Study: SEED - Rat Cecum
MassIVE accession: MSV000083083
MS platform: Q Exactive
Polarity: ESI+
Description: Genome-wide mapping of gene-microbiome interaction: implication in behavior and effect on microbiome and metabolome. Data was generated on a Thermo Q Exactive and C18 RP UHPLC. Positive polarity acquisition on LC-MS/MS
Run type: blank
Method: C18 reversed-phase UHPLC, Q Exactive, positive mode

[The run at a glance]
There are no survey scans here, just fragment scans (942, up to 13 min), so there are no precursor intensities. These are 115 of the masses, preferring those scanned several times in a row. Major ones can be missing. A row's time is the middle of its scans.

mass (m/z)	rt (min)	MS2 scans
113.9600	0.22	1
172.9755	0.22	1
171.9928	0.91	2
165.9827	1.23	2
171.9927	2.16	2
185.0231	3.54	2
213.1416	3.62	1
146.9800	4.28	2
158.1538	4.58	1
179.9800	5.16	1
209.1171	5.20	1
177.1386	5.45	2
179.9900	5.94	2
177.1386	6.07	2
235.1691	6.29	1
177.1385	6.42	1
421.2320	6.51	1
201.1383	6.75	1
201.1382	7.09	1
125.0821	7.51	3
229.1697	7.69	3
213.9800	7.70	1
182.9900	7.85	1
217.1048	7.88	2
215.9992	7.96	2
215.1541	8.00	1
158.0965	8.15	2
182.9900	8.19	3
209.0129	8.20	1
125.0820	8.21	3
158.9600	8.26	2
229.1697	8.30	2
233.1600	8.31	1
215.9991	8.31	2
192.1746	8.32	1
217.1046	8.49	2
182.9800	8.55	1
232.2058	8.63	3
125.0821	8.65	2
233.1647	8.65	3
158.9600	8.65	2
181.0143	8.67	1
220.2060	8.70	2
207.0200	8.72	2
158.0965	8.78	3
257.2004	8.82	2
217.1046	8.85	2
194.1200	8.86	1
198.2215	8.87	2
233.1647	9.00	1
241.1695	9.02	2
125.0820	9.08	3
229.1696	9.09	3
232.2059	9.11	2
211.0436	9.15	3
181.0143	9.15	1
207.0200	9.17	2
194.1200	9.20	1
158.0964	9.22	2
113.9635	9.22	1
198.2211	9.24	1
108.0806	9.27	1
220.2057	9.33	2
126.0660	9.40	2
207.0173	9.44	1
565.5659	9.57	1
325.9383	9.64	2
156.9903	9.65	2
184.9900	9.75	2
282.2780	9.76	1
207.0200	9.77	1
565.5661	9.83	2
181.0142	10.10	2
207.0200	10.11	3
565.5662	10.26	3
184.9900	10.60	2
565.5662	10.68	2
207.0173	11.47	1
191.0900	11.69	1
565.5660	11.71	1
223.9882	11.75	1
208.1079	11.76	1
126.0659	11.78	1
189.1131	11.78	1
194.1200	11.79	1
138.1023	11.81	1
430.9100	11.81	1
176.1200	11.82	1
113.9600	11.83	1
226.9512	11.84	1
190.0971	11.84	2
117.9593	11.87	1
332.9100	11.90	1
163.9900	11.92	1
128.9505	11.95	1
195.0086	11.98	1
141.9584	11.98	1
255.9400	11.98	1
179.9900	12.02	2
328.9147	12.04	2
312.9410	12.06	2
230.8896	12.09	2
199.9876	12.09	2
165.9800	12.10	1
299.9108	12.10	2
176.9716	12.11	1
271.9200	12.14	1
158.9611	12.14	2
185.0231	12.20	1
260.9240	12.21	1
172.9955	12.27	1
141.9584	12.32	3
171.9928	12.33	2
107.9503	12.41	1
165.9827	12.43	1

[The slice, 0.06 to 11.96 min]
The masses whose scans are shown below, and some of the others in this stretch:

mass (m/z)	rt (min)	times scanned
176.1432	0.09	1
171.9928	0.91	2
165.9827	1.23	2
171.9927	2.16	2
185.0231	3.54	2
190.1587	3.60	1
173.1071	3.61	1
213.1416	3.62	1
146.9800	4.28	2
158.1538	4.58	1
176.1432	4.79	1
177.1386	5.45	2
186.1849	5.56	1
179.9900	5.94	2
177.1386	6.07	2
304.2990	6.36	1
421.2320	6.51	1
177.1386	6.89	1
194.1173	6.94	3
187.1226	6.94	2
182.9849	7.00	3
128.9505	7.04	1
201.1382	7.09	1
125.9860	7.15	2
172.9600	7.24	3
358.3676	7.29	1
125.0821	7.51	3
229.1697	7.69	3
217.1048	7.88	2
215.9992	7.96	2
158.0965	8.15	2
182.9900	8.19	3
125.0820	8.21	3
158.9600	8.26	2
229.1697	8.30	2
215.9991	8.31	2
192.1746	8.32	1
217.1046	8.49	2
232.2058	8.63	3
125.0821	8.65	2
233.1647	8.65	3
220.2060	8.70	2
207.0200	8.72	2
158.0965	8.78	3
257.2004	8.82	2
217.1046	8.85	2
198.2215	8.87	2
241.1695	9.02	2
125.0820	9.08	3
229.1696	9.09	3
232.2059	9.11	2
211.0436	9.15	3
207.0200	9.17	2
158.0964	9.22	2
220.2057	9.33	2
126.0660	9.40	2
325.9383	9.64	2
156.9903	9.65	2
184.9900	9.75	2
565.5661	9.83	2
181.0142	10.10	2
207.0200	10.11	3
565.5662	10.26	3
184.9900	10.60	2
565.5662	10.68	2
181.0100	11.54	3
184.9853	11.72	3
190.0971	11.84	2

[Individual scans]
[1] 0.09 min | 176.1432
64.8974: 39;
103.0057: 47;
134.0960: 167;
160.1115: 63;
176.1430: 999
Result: Composition C12H18N+; not identified further. Confidence 0.98.
Peak assignments: 176.1430 = C12H18N+ (precursor); 160.1115 = C11H14N+ (loss of CH4); 134.0960 = C9H12N+ (loss of C3H6)

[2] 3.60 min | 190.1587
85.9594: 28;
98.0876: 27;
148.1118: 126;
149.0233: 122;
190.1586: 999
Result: Ion C13H20N+, likely [M+H]+ of C13H19N; structure open.

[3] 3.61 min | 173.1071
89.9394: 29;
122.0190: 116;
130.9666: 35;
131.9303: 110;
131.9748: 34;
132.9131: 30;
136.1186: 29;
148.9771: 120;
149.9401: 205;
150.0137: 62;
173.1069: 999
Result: Likely inorganic or metal-containing ion. A better scan would help confirm this. Confidence 0.78.

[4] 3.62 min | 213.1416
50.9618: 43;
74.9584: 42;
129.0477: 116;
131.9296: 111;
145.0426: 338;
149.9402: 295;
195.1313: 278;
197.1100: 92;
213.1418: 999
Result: Likely inorganic or metal-containing ion. A better scan would help confirm this. Confidence 0.78.

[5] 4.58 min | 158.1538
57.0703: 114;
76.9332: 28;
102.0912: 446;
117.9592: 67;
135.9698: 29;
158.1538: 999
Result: Ion C9H20NO+, likely [M+H]+ of C9H19NO; structure open. Confidence 0.97.
Peak assignments: 158.1538 = C9H20NO+ (precursor); 102.0912 = C5H12NO+ (loss of C4H8); 57.0703 = C4H9+

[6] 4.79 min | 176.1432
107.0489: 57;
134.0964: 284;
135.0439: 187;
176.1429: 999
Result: Composition C12H18N+; not identified further. Confidence 0.97.
Peak assignments: 176.1429 = C12H18N+ (precursor); 134.0964 = C9H12N+ (loss of C3H6)

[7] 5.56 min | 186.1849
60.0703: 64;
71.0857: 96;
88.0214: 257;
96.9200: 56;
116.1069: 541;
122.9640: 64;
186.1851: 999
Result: Ion C11H24NO+, likely [M+H]+ of C11H23NO; structure open. Confidence 0.97.
Structure candidates for C11H23NO [M+H]+, most likely first: CCC(C)CNC(=O)C(C)C(C)C (in silico) (12%); N-[(2S)-2-methylbutyl]hexanamide, CCCCCC(=O)NCC(C)CC (8%); 3-methyl-N-(2-methylbutyl)pentanamide, CCC(C)CNC(=O)CC(C)CC (8%); N-pentylhexanamide, CCCCCNC(=O)CCCCC (7%); none of these (65%)
Peak assignments: 186.1851 = C11H24NO+ (precursor); 116.1069 = C6H14NO+ (loss of C5H10); 71.0857 = C5H11+

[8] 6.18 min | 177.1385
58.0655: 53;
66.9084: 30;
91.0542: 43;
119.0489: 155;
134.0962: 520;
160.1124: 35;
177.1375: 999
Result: Ion C11H17N2+, likely [M+H]+ of C11H16N2; structure open. Confidence 0.89.
Structure candidates for C11H16N2 [M+H]+, most likely first: 1-(3-Methylphenyl)piperazine, Cc1cccc(N2CCNCC2)c1 (20%); 1-(4-methylphenyl)piperazine, Cc1ccc(N2CCNCC2)cc1 (5%); Ortho-Methylphenylpiperazine, Cc1ccccc1N1CCNCC1 (3%); 1-methyl-3-phenylpiperazine, CN1CCNC(c2ccccc2)C1 (3%); none of these (69%)
Peak assignments: 177.1375 = C11H17N2+ (precursor); 160.1124 = C11H14N+ (loss of NH3); 134.0962 = C9H12N+ (loss of C2H5N); 91.0542 = C7H7+ (loss of C4H10N2); 58.0655 = C3H8N+

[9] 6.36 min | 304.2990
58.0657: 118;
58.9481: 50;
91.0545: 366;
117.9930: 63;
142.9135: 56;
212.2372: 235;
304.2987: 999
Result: Benzododecinium, CCCCCCCCCCCC[N+](C)(C)Cc1ccccc1 or a close isomer (C21H38N, [M]+). Confidence 0.95. Class: Benzene and substituted derivatives.
Peak assignments: 304.2987 = C21H38N+ (precursor); 212.2372 = C14H30N+ (loss of C7H8); 91.0545 = C7H7+; 58.0657 = C3H8N+

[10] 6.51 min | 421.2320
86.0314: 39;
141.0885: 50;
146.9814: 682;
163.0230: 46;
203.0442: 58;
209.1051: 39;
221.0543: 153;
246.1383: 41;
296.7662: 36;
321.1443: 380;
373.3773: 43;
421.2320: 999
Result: Ion C18H39NaO7P+, likely [M+Na]+ of C18H39O7P; structure open. Confidence 0.99. Class: Organic phosphoric acids and derivatives.
Structure candidates for C18H39O7P [M+Na]+, most likely first: Tri(butoxyethyl)phosphate, CCCCOCCOP(=O)(OCCOCCCC)OCCOCCCC (17%); none of these (83%)
Peak assignments: 421.2320 = C18H39NaO7P+ (precursor); 321.1443 = C12H27NaO6P+; 221.0543 = C6H15NaO5P+; 203.0442 = C6H13NaO4P+; 146.9814 = C2H5NaO4P+; 141.0885 = C6H14NaO2+

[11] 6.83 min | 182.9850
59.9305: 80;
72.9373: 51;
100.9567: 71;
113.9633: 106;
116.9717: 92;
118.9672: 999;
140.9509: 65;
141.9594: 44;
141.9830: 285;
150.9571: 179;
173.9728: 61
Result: Likely inorganic or metal-containing ion. Confidence 0.80.

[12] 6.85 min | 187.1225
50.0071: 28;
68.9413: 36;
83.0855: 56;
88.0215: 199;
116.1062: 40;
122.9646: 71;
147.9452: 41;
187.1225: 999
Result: Composition C12H15N2+; not identified further. A better scan would help confirm this.

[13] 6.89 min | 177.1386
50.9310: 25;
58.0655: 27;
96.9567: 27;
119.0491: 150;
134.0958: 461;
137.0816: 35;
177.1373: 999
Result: Ion C11H17N2+, likely [M+H]+ of C11H16N2; structure open. Confidence 0.71.
Structure candidates for C11H16N2 [M+H]+, most likely first: 1-methyl-3-phenylpiperazine, CN1CCNC(c2ccccc2)C1 (15%); 1-(3-Methylphenyl)piperazine, Cc1cccc(N2CCNCC2)c1 (10%); 1-(4-methylphenyl)piperazine, Cc1ccc(N2CCNCC2)cc1 (3%); none of these (72%)
Peak assignments: 177.1373 = C11H17N2+ (precursor); 134.0958 = C9H12N+ (loss of C2H5N); 58.0655 = C3H8N+

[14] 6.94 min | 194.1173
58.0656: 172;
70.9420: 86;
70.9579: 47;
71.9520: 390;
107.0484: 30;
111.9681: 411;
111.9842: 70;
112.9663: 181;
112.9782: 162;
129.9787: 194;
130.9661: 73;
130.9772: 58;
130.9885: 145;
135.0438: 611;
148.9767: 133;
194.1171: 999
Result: Ion C11H16NO2+, likely [M]+ of C11H16NO2; structure open.

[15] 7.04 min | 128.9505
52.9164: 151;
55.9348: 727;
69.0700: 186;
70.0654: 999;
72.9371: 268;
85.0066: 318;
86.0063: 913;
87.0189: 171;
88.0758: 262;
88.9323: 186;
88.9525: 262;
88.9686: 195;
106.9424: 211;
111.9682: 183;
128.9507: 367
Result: Likely iron adduct ion: FeC2H3NO2+. A better scan would help confirm this. Confidence 0.95.

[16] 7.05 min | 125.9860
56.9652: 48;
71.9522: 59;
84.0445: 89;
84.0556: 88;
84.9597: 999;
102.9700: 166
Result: Likely calcium adduct ion: CaC3H4NO2+. Confidence 0.65.

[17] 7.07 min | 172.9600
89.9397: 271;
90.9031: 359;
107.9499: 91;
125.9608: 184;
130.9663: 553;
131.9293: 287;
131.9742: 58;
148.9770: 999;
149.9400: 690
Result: Likely inorganic or metal-containing ion. Confidence 0.80.

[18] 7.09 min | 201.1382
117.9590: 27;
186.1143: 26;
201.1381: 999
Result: Composition C13H17N2+; not identified further. A better scan would help confirm this.

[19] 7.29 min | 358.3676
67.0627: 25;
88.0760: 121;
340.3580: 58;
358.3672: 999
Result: Composition C22H48NO2+; not identified further. Confidence 1.00.
Structure candidates for C22H44O2 [M+NH4]+, most likely first: behenic-acid, CCCCCCCCCCCCCCCCCCCCCC(=O)O (26%); none of these (74%)
Peak assignments: 358.3672 = C22H48NO2+ (precursor); 340.3580 = C22H46NO+ (loss of H2O); 88.0760 = C4H10NO+

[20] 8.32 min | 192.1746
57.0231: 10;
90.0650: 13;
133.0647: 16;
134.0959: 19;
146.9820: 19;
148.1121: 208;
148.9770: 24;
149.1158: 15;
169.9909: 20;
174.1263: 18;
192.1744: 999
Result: Composition C13H22N+; not identified further. Confidence 1.00.
Peak assignments: 192.1744 = C13H22N+ (precursor); 148.1121 = C10H14N+ (loss of C3H8); 134.0959 = C9H12N+ (loss of C4H10)

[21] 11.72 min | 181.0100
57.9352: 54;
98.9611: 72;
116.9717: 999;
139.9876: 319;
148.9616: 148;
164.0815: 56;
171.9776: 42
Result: Likely inorganic or metal-containing ion. Confidence 0.80.

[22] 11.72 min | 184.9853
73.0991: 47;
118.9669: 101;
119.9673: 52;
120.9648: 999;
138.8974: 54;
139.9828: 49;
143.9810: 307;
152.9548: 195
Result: Likely inorganic or metal-containing ion. Confidence 0.80.

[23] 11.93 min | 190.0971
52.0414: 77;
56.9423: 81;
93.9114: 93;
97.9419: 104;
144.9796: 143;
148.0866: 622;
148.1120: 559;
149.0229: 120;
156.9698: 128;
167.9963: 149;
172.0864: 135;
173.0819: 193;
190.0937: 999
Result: Best ion formula, uncertain: C10H12N3O+.

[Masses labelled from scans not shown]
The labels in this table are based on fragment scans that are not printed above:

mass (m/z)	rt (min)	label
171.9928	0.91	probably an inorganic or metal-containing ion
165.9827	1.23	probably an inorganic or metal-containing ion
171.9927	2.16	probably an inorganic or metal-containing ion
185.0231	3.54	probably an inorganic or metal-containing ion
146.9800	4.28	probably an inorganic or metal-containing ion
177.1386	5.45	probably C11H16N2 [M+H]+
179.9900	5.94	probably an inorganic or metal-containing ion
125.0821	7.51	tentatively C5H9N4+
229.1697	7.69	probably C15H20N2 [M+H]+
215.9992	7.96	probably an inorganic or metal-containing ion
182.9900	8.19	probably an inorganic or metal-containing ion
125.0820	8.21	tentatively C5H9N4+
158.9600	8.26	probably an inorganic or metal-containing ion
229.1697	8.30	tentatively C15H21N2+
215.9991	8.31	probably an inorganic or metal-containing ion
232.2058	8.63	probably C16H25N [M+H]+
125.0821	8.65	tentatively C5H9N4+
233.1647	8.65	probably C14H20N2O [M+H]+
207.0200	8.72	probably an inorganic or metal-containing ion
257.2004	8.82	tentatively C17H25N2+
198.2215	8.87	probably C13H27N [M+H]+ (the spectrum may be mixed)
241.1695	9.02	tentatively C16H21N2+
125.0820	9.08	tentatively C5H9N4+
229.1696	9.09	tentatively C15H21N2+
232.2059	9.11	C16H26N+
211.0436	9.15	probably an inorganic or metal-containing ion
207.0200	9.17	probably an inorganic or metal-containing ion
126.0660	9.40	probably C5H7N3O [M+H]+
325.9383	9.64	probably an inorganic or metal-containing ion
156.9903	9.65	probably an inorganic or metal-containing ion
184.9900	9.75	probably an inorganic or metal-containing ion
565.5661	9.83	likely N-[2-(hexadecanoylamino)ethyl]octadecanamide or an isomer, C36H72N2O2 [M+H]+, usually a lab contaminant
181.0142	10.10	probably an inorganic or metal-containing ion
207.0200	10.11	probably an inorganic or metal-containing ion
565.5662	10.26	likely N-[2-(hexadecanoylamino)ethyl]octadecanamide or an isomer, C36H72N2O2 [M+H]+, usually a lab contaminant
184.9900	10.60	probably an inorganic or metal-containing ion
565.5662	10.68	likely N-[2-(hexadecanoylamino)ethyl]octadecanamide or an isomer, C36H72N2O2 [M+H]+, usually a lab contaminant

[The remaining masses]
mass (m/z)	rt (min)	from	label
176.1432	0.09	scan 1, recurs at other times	C12H18N+ (perhaps background, or a peak's tail)
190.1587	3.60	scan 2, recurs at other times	probably C13H19N [M+H]+ (perhaps background, or a peak's tail)
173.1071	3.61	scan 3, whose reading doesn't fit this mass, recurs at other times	unknown (perhaps background, or a peak's tail)
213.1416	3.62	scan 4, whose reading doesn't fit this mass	unknown
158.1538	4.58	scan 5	probably C9H19NO [M+H]+
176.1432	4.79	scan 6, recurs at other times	C12H18N+ (perhaps background, or a peak's tail)
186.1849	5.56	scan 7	probably C11H23NO [M+H]+
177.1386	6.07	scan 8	probably C11H16N2 [M+H]+
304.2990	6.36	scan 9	Benzododecinium or an isomer, C21H38N [M]+, usually a lab contaminant
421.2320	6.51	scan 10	probably C18H39O7P [M+Na]+
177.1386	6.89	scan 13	probably C11H16N2 [M+H]+
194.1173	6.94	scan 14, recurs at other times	probably C11H16NO2 [M]+ (perhaps background, or a peak's tail)
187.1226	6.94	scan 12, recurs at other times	probably C12H15N2+ (perhaps background, or a peak's tail)
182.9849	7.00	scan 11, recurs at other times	probably an inorganic or metal-containing ion (perhaps background, or a peak's tail)
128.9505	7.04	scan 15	probably an iron adduct ion
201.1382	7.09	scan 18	probably C13H17N2+
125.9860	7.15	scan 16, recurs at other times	probably a calcium adduct ion (perhaps background, or a peak's tail)
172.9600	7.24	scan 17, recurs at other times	probably an inorganic or metal-containing ion (perhaps background, or a peak's tail)
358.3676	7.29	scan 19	C22H48NO2+
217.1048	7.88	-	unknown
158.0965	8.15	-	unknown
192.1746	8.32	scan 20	C13H22N+
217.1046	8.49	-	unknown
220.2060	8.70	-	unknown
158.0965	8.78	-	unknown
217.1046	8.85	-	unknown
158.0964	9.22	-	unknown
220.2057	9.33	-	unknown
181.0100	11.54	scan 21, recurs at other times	probably an inorganic or metal-containing ion (perhaps background, or a peak's tail)
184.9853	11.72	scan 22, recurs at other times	probably an inorganic or metal-containing ion (perhaps background, or a peak's tail)
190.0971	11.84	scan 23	tentatively C10H12N3O+